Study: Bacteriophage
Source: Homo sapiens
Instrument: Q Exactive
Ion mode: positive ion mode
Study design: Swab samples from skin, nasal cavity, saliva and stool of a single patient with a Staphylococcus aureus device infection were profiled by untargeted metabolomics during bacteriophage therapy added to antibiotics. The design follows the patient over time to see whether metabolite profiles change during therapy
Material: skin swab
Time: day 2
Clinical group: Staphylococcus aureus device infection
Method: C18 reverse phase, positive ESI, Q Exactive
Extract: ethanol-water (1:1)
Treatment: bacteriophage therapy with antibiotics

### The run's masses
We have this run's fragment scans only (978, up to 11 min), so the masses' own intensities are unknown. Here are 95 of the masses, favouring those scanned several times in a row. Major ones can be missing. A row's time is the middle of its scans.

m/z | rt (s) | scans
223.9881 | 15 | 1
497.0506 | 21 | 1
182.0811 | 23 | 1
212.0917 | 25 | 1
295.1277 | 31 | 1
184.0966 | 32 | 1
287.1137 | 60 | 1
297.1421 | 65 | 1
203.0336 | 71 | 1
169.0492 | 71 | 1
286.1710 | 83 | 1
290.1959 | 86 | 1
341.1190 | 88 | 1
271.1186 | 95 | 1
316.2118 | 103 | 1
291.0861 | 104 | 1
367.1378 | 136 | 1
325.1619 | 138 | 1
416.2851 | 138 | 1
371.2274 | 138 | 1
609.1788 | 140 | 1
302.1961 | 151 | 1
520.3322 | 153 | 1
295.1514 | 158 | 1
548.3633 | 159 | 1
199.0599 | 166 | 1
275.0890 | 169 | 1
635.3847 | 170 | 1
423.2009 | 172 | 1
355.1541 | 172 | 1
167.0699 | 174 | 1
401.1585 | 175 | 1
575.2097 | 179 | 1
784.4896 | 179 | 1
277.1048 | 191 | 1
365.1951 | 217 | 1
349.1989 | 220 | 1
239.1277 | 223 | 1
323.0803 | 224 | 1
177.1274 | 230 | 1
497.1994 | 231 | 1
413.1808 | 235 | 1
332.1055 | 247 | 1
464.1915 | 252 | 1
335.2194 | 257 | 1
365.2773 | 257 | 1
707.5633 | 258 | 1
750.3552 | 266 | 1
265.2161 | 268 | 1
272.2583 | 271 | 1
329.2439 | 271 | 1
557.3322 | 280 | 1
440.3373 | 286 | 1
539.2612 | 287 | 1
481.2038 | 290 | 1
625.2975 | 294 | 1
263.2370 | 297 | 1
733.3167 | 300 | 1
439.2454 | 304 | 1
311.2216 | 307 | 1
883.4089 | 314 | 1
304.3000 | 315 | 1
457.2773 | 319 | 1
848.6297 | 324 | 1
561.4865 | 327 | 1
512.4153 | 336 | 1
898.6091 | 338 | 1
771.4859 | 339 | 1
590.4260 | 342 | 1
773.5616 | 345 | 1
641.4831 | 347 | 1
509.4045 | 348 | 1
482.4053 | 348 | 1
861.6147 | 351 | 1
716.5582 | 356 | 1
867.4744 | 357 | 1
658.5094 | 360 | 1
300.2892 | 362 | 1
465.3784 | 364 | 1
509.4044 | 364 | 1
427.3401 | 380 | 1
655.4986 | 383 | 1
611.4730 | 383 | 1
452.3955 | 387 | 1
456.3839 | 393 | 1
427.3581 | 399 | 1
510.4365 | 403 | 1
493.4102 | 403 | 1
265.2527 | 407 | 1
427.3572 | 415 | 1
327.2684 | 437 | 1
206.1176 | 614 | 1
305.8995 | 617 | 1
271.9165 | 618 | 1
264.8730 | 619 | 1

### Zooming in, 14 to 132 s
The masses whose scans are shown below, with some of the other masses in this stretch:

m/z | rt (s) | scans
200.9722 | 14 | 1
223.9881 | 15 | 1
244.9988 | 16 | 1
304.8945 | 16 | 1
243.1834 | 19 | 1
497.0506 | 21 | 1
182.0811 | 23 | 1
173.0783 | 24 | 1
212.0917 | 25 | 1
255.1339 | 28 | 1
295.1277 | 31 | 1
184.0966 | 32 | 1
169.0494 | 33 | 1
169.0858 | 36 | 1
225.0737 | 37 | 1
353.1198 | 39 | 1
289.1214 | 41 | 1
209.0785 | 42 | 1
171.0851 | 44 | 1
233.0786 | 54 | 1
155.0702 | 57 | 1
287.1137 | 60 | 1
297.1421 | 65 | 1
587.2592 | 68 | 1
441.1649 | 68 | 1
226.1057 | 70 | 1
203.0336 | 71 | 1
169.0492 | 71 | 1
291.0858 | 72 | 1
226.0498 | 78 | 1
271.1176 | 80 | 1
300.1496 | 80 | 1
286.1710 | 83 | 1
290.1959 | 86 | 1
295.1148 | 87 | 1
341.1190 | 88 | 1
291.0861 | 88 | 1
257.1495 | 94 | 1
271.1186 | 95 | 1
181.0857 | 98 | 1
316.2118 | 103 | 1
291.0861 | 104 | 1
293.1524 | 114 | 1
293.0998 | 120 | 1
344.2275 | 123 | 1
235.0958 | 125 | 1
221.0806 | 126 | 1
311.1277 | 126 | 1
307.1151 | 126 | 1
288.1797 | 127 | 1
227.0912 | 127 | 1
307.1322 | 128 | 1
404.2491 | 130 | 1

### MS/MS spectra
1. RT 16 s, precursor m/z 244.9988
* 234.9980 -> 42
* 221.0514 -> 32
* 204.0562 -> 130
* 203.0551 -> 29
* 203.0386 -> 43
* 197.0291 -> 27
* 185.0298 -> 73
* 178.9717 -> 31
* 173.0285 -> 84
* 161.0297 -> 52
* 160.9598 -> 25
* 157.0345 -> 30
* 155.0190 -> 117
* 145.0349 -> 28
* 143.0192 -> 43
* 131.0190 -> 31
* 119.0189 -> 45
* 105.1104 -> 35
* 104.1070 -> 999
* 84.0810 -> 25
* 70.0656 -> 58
No confident match or formula.

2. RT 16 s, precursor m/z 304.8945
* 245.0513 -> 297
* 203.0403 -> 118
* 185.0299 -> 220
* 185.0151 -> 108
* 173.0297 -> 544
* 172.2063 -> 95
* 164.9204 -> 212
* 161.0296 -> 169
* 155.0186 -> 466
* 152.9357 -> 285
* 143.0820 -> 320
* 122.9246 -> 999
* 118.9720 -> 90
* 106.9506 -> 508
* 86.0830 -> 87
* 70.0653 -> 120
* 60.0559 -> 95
Likely inorganic or metal-containing ion. This scan alone may not settle the call. (p = 0.76)

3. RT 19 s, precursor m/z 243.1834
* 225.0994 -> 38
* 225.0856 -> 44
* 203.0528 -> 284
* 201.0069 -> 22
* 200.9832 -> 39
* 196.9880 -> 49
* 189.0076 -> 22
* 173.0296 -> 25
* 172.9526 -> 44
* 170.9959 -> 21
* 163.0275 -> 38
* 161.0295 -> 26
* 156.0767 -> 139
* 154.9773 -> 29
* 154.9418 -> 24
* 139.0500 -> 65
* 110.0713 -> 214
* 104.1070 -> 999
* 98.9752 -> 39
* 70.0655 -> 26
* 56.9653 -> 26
By mass alone: 156.0767 C6H10N3O2+, 110.0713 C5H8N3+, 104.1070 C5H14NO+.

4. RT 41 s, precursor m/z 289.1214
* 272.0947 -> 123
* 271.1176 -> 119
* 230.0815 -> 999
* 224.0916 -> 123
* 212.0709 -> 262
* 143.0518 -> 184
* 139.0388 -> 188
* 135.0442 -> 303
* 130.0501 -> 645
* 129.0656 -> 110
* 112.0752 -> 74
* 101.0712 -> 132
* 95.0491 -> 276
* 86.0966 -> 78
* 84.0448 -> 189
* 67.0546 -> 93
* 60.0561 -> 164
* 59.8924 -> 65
Losses from the precursor: NH3 to 272.0947. By mass alone: 139.0388 C7H7O3+, 130.0501 C5H8NO3+, 129.0656 C5H9N2O2+, 101.0712 C4H9N2O+, 95.0491 C6H7O+, 86.0966 C5H12N+, 84.0448 C4H6NO+, 67.0546 C5H7+.

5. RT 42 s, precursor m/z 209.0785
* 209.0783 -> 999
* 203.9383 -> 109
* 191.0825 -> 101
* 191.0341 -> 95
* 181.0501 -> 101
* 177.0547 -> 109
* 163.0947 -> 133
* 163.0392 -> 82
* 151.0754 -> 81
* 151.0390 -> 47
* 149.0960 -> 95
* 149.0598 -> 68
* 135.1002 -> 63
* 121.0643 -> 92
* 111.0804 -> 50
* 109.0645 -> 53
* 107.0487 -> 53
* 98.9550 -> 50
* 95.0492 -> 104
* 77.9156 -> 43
Ion formula probably C9H14NaO4+. This scan alone may not settle the call.

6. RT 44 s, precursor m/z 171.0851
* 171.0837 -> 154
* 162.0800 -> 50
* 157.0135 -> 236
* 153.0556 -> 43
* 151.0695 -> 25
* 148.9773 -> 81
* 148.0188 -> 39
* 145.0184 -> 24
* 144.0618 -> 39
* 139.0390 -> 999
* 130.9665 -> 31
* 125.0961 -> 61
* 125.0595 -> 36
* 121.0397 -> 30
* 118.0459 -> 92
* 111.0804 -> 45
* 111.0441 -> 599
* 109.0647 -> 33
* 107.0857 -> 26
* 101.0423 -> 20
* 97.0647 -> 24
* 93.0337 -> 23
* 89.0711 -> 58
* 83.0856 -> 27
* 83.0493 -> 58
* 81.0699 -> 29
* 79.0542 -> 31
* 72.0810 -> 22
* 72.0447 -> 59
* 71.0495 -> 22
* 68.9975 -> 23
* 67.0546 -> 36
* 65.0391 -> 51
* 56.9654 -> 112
By mass alone: 125.0961 C8H13O+, 89.0711 C3H9N2O+, 83.0493 C5H7O+, 72.0447 C3H6NO+, 65.0391 C5H5+.

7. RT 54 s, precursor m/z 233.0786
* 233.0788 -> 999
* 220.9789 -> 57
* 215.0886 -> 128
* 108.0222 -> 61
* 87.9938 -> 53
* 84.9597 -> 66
Likely inorganic or metal-containing ion. This scan alone may not settle the call. (p = 0.78)

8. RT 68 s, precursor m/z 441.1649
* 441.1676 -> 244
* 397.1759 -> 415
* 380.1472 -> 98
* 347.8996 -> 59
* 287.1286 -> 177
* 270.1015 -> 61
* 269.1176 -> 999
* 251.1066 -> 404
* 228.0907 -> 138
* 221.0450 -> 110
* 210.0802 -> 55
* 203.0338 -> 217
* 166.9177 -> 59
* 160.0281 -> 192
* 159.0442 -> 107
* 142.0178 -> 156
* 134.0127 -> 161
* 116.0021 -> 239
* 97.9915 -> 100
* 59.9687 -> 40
Reads as calcium adduct ion (CaC16H33O11+). (p = 0.67)

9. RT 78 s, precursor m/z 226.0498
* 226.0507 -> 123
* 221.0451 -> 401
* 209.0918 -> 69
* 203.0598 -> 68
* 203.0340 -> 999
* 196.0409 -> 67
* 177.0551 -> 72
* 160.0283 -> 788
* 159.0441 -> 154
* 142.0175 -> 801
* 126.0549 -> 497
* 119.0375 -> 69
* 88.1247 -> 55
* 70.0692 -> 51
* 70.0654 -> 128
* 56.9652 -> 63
Reads as calcium adduct ion (CaC7H12N3O3+). (p = 0.60)

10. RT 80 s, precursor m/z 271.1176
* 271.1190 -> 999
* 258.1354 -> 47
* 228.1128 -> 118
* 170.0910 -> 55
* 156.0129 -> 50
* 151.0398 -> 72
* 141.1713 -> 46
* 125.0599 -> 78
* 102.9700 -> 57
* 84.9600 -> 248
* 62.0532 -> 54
Losses from the precursor: HNCO to 228.1128, C6H10O4 to 125.0599. By mass alone: 125.0599 C7H9O2+.

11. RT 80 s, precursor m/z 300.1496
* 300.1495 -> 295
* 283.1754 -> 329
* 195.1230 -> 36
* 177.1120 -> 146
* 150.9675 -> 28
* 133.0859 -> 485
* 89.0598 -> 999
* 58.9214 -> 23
By mass alone: 89.0598 C4H9O2+.

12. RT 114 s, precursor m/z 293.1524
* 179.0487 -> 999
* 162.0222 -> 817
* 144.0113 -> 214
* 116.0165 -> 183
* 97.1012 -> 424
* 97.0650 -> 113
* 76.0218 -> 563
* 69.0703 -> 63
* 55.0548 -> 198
Candidate ion formulas, none certain: C12H25N2O4S+, score 0.75. If right, neutral C12H24N2O4S, [M+H]+. Assuming C12H25N2O4S+: peaks explained: 179.0487 C5H11N2O3S+, 162.0222 C5H8NO3S+, 144.0113 C5H6NO2S+, 116.0165 C4H6NOS+, 97.1012 C7H13+, 97.0650 C6H9O+, 76.0218 C2H6NS+, 69.0703 C5H9+, 55.0548 C4H7+.

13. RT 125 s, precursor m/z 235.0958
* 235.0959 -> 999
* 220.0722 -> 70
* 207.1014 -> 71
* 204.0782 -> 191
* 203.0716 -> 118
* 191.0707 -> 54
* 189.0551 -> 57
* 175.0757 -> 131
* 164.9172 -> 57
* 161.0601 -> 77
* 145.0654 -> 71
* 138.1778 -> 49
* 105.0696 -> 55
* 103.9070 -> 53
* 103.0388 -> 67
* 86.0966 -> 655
Losses from the precursor: CO to 207.1014, C2H4O2 to 175.0757. By mass alone: 105.0696 C8H9+, 103.0388 C4H7O3+, 86.0966 C5H12N+.

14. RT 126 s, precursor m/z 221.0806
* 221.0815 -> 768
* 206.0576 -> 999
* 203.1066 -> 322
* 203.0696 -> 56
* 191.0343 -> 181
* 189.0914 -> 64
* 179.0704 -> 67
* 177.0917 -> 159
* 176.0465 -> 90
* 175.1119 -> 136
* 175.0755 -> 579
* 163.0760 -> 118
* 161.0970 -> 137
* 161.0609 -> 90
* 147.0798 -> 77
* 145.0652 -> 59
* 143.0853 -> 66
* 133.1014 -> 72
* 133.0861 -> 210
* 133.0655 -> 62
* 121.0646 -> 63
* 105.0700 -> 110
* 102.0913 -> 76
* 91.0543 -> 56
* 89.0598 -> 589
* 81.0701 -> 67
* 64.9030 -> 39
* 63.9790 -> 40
Ion C12H13O4+, likely [M+H]+ of C12H12O4; structure open. (p = 0.96).
Annotated peaks:
- 81.0701 = C6H9+ (C6H4O4 lost)
- 89.0598 = C4H9O2+ (C8H4O2 lost)
- 91.0543 = C7H7+ (C5H6O4 lost)
- 105.0700 = C8H9+ (C4H4O4 lost)
- 121.0646 = C8H9O+ (C4H4O3 lost)
- 133.0655 = C9H9O+ (C3H4O3 lost)
- 133.1014 = C10H13+ (C2O4 lost)
- 143.0853 = C11H11+ (CH2O4 lost)
- 145.0652 = C10H9O+ (C2H4O3 lost)
- 147.0798 = C10H11O+ (C2H2O3 lost)
- 163.0760 = C10H11O2+ (C2H2O2 lost)
- 175.0755 = C11H11O2+ (CH2O2 lost)
- 177.0917 = C11H13O2+ (CO2 lost)
- 179.0704 = C10H11O3+ (C2H2O lost)
- 191.0343 = C10H7O4+ (C2H6 lost)
- 203.0696 = C12H11O3+ (H2O lost)
- 206.0576 = C11H10O4+•
- 221.0815 = C12H13O4+ precursor

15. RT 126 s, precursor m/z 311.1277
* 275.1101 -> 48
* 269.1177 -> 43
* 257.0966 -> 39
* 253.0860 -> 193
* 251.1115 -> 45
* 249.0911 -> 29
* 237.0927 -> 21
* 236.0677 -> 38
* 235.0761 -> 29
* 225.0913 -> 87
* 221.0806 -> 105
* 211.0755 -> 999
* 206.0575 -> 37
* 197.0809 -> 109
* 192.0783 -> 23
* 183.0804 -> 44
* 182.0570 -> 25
Composition C19H19O4+; not identified further. (p = 1.00).
Annotated peaks:
- 183.0804 = C13H11O+ (C6H8O3 lost)
- 197.0809 = C10H13O4+ (C9H6 lost)
- 211.0755 = C14H11O2+ (C5H8O2 lost)
- 221.0806 = C12H13O4+ (C7H6 lost)
- 225.0913 = C15H13O2+ (C4H6O2 lost)
- 253.0860 = C16H13O3+ (C3H6O lost)
- 269.1177 = C17H17O3+ (C2H2O lost)

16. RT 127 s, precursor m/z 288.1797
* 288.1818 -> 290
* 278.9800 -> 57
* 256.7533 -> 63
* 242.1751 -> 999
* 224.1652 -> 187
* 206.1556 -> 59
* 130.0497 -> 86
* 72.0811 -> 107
Ion C14H26NO5+, likely [M+H]+ of C14H25NO5; structure open. (p = 0.97).
Annotated peaks:
- 72.0811 = C4H10N+
- 130.0497 = C5H8NO3+ (C9H18O2 lost)
- 224.1652 = C13H22NO2+ (CH2O2 + H2O lost)
- 242.1751 = C13H24NO3+ (CH2O2 lost)
- 288.1818 = C14H26NO5+ precursor

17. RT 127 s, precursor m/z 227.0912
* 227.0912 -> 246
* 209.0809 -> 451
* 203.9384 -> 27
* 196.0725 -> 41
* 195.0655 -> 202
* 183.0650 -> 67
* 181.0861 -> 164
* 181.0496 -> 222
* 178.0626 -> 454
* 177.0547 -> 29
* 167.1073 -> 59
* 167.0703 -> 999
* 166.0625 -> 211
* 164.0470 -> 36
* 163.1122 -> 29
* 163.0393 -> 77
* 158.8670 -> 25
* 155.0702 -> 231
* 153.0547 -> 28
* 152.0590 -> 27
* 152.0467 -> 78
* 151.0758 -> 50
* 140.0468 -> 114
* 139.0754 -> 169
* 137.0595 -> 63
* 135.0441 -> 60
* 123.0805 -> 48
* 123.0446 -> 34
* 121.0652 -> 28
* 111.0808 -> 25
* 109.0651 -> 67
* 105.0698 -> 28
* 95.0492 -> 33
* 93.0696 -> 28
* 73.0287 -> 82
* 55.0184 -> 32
Ion C11H15O5+, likely [M+H]+ of C11H14O5; structure open. (p = 0.83).
Annotated peaks:
- 73.0287 = C3H5O2+ (C8H10O3 lost)
- 109.0651 = C7H9O+ (C4H6O4 lost)
- 123.0805 = C8H11O+ (C3H4O4 lost)
- 135.0441 = C8H7O2+ (C3H8O3 lost)
- 137.0595 = C8H9O2+ (C3H6O3 lost)
- 139.0754 = C8H11O2+ (C3H4O3 lost)
- 140.0468 = C7H8O3+•
- 151.0758 = C9H11O2+ (C2H4O3 lost)
- 155.0702 = C8H11O3+ (C3H4O2 lost)
- 163.0393 = C9H7O3+
- 166.0625 = C9H10O3+•
- 167.0703 = C9H11O3+ (C2H4O2 lost)
- 178.0626 = C10H10O3+•
- 181.0496 = C9H9O4+ (C2H6O lost)
- 181.0861 = C10H13O3+ (CH2O2 lost)
- 183.0650 = C9H11O4+ (C2H4O lost)
- 195.0655 = C10H11O4+ (CH4O lost)
- 209.0809 = C11H13O4+ (H2O lost)
- 227.0912 = C11H15O5+ precursor

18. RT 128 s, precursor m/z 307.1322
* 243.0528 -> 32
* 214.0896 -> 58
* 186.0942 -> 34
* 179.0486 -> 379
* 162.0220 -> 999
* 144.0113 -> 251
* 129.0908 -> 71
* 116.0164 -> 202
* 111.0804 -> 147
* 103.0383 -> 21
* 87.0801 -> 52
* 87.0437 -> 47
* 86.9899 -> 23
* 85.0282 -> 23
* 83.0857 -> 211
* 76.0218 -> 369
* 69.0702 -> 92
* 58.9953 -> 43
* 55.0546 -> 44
Ion C12H23N2O5S+, likely [M+H]+ of C12H22N2O5S; structure open. (p = 0.99). Class: Carboxylic acids and derivatives.
Annotated peaks:
- 55.0546 = C4H7+
- 58.9953 = C2H3S+
- 69.0702 = C5H9+
- 76.0218 = C2H6NS+
- 83.0857 = C6H11+
- 87.0437 = C4H7O2+
- 87.0801 = C5H11O+
- 111.0804 = C7H11O+ (C5H12N2O4S lost)
- 116.0164 = C4H6NOS+ (C8H17NO4 lost)
- 129.0908 = C7H13O2+ (C5H10N2O3S lost)
- 144.0113 = C5H6NO2S+ (C7H17NO3 lost)
- 162.0220 = C5H8NO3S+ (C7H15NO2 lost)
- 179.0486 = C5H11N2O3S+ (C7H12O2 lost)
- 214.0896 = C10H16NO2S+ (C2H7NO3 lost)

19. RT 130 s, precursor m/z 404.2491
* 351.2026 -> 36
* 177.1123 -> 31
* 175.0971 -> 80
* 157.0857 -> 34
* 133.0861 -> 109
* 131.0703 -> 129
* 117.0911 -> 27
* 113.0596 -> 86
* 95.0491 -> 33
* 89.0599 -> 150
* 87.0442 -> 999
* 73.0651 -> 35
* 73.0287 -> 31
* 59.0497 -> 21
Composition C16H38NO10+; not identified further. This ion alone may not settle the call. (p = 0.92).
Annotated peaks:
- 87.0442 = C4H7O2+
- 89.0599 = C4H9O2+
- 113.0596 = C6H9O2+
- 131.0703 = C6H11O3+
- 133.0861 = C6H13O3+
- 175.0971 = C8H15O4+

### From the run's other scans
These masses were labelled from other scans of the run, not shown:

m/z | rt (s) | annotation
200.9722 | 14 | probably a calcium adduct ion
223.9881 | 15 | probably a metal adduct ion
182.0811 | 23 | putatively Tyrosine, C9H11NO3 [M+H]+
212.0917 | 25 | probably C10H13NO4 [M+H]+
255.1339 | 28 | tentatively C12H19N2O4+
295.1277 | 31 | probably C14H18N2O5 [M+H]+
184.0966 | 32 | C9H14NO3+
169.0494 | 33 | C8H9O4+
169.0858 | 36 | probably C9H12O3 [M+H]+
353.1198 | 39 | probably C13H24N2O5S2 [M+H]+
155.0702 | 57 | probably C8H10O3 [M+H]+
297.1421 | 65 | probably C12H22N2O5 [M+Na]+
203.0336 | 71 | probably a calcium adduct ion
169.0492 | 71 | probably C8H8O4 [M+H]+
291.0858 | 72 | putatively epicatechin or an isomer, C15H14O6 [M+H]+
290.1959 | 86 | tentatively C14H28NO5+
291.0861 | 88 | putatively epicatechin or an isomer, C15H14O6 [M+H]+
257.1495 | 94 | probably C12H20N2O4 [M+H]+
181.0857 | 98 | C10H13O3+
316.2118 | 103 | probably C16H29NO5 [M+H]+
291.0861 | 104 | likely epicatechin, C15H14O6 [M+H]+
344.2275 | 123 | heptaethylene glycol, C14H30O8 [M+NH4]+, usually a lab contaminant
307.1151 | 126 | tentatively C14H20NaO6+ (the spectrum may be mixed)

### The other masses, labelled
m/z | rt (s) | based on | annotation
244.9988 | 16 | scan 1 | unlabelled
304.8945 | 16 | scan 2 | probably an inorganic or metal-containing ion
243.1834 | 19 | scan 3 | unlabelled
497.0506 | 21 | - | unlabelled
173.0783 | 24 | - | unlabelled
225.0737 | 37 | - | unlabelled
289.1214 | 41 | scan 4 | unlabelled
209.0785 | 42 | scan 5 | tentatively C9H14NaO4+
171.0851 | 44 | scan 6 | unlabelled
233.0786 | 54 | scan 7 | probably an inorganic or metal-containing ion
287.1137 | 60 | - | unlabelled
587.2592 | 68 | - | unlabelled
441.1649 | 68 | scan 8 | probably a calcium adduct ion
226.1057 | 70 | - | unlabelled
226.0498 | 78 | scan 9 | probably a calcium adduct ion
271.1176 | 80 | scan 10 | unlabelled
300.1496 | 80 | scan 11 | unlabelled
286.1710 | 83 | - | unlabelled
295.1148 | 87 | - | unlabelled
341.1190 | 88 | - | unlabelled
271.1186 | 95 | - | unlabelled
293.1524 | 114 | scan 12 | unlabelled
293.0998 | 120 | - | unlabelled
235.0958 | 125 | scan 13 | unlabelled
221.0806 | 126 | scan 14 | probably C12H12O4 [M+H]+
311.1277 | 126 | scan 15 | C19H19O4+
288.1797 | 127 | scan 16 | probably C14H25NO5 [M+H]+
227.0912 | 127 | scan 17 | probably C11H14O5 [M+H]+
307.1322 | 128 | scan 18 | probably C12H22N2O5S [M+H]+
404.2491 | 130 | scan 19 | probably C16H38NO10+, in a PEG-type series, so probably a contaminant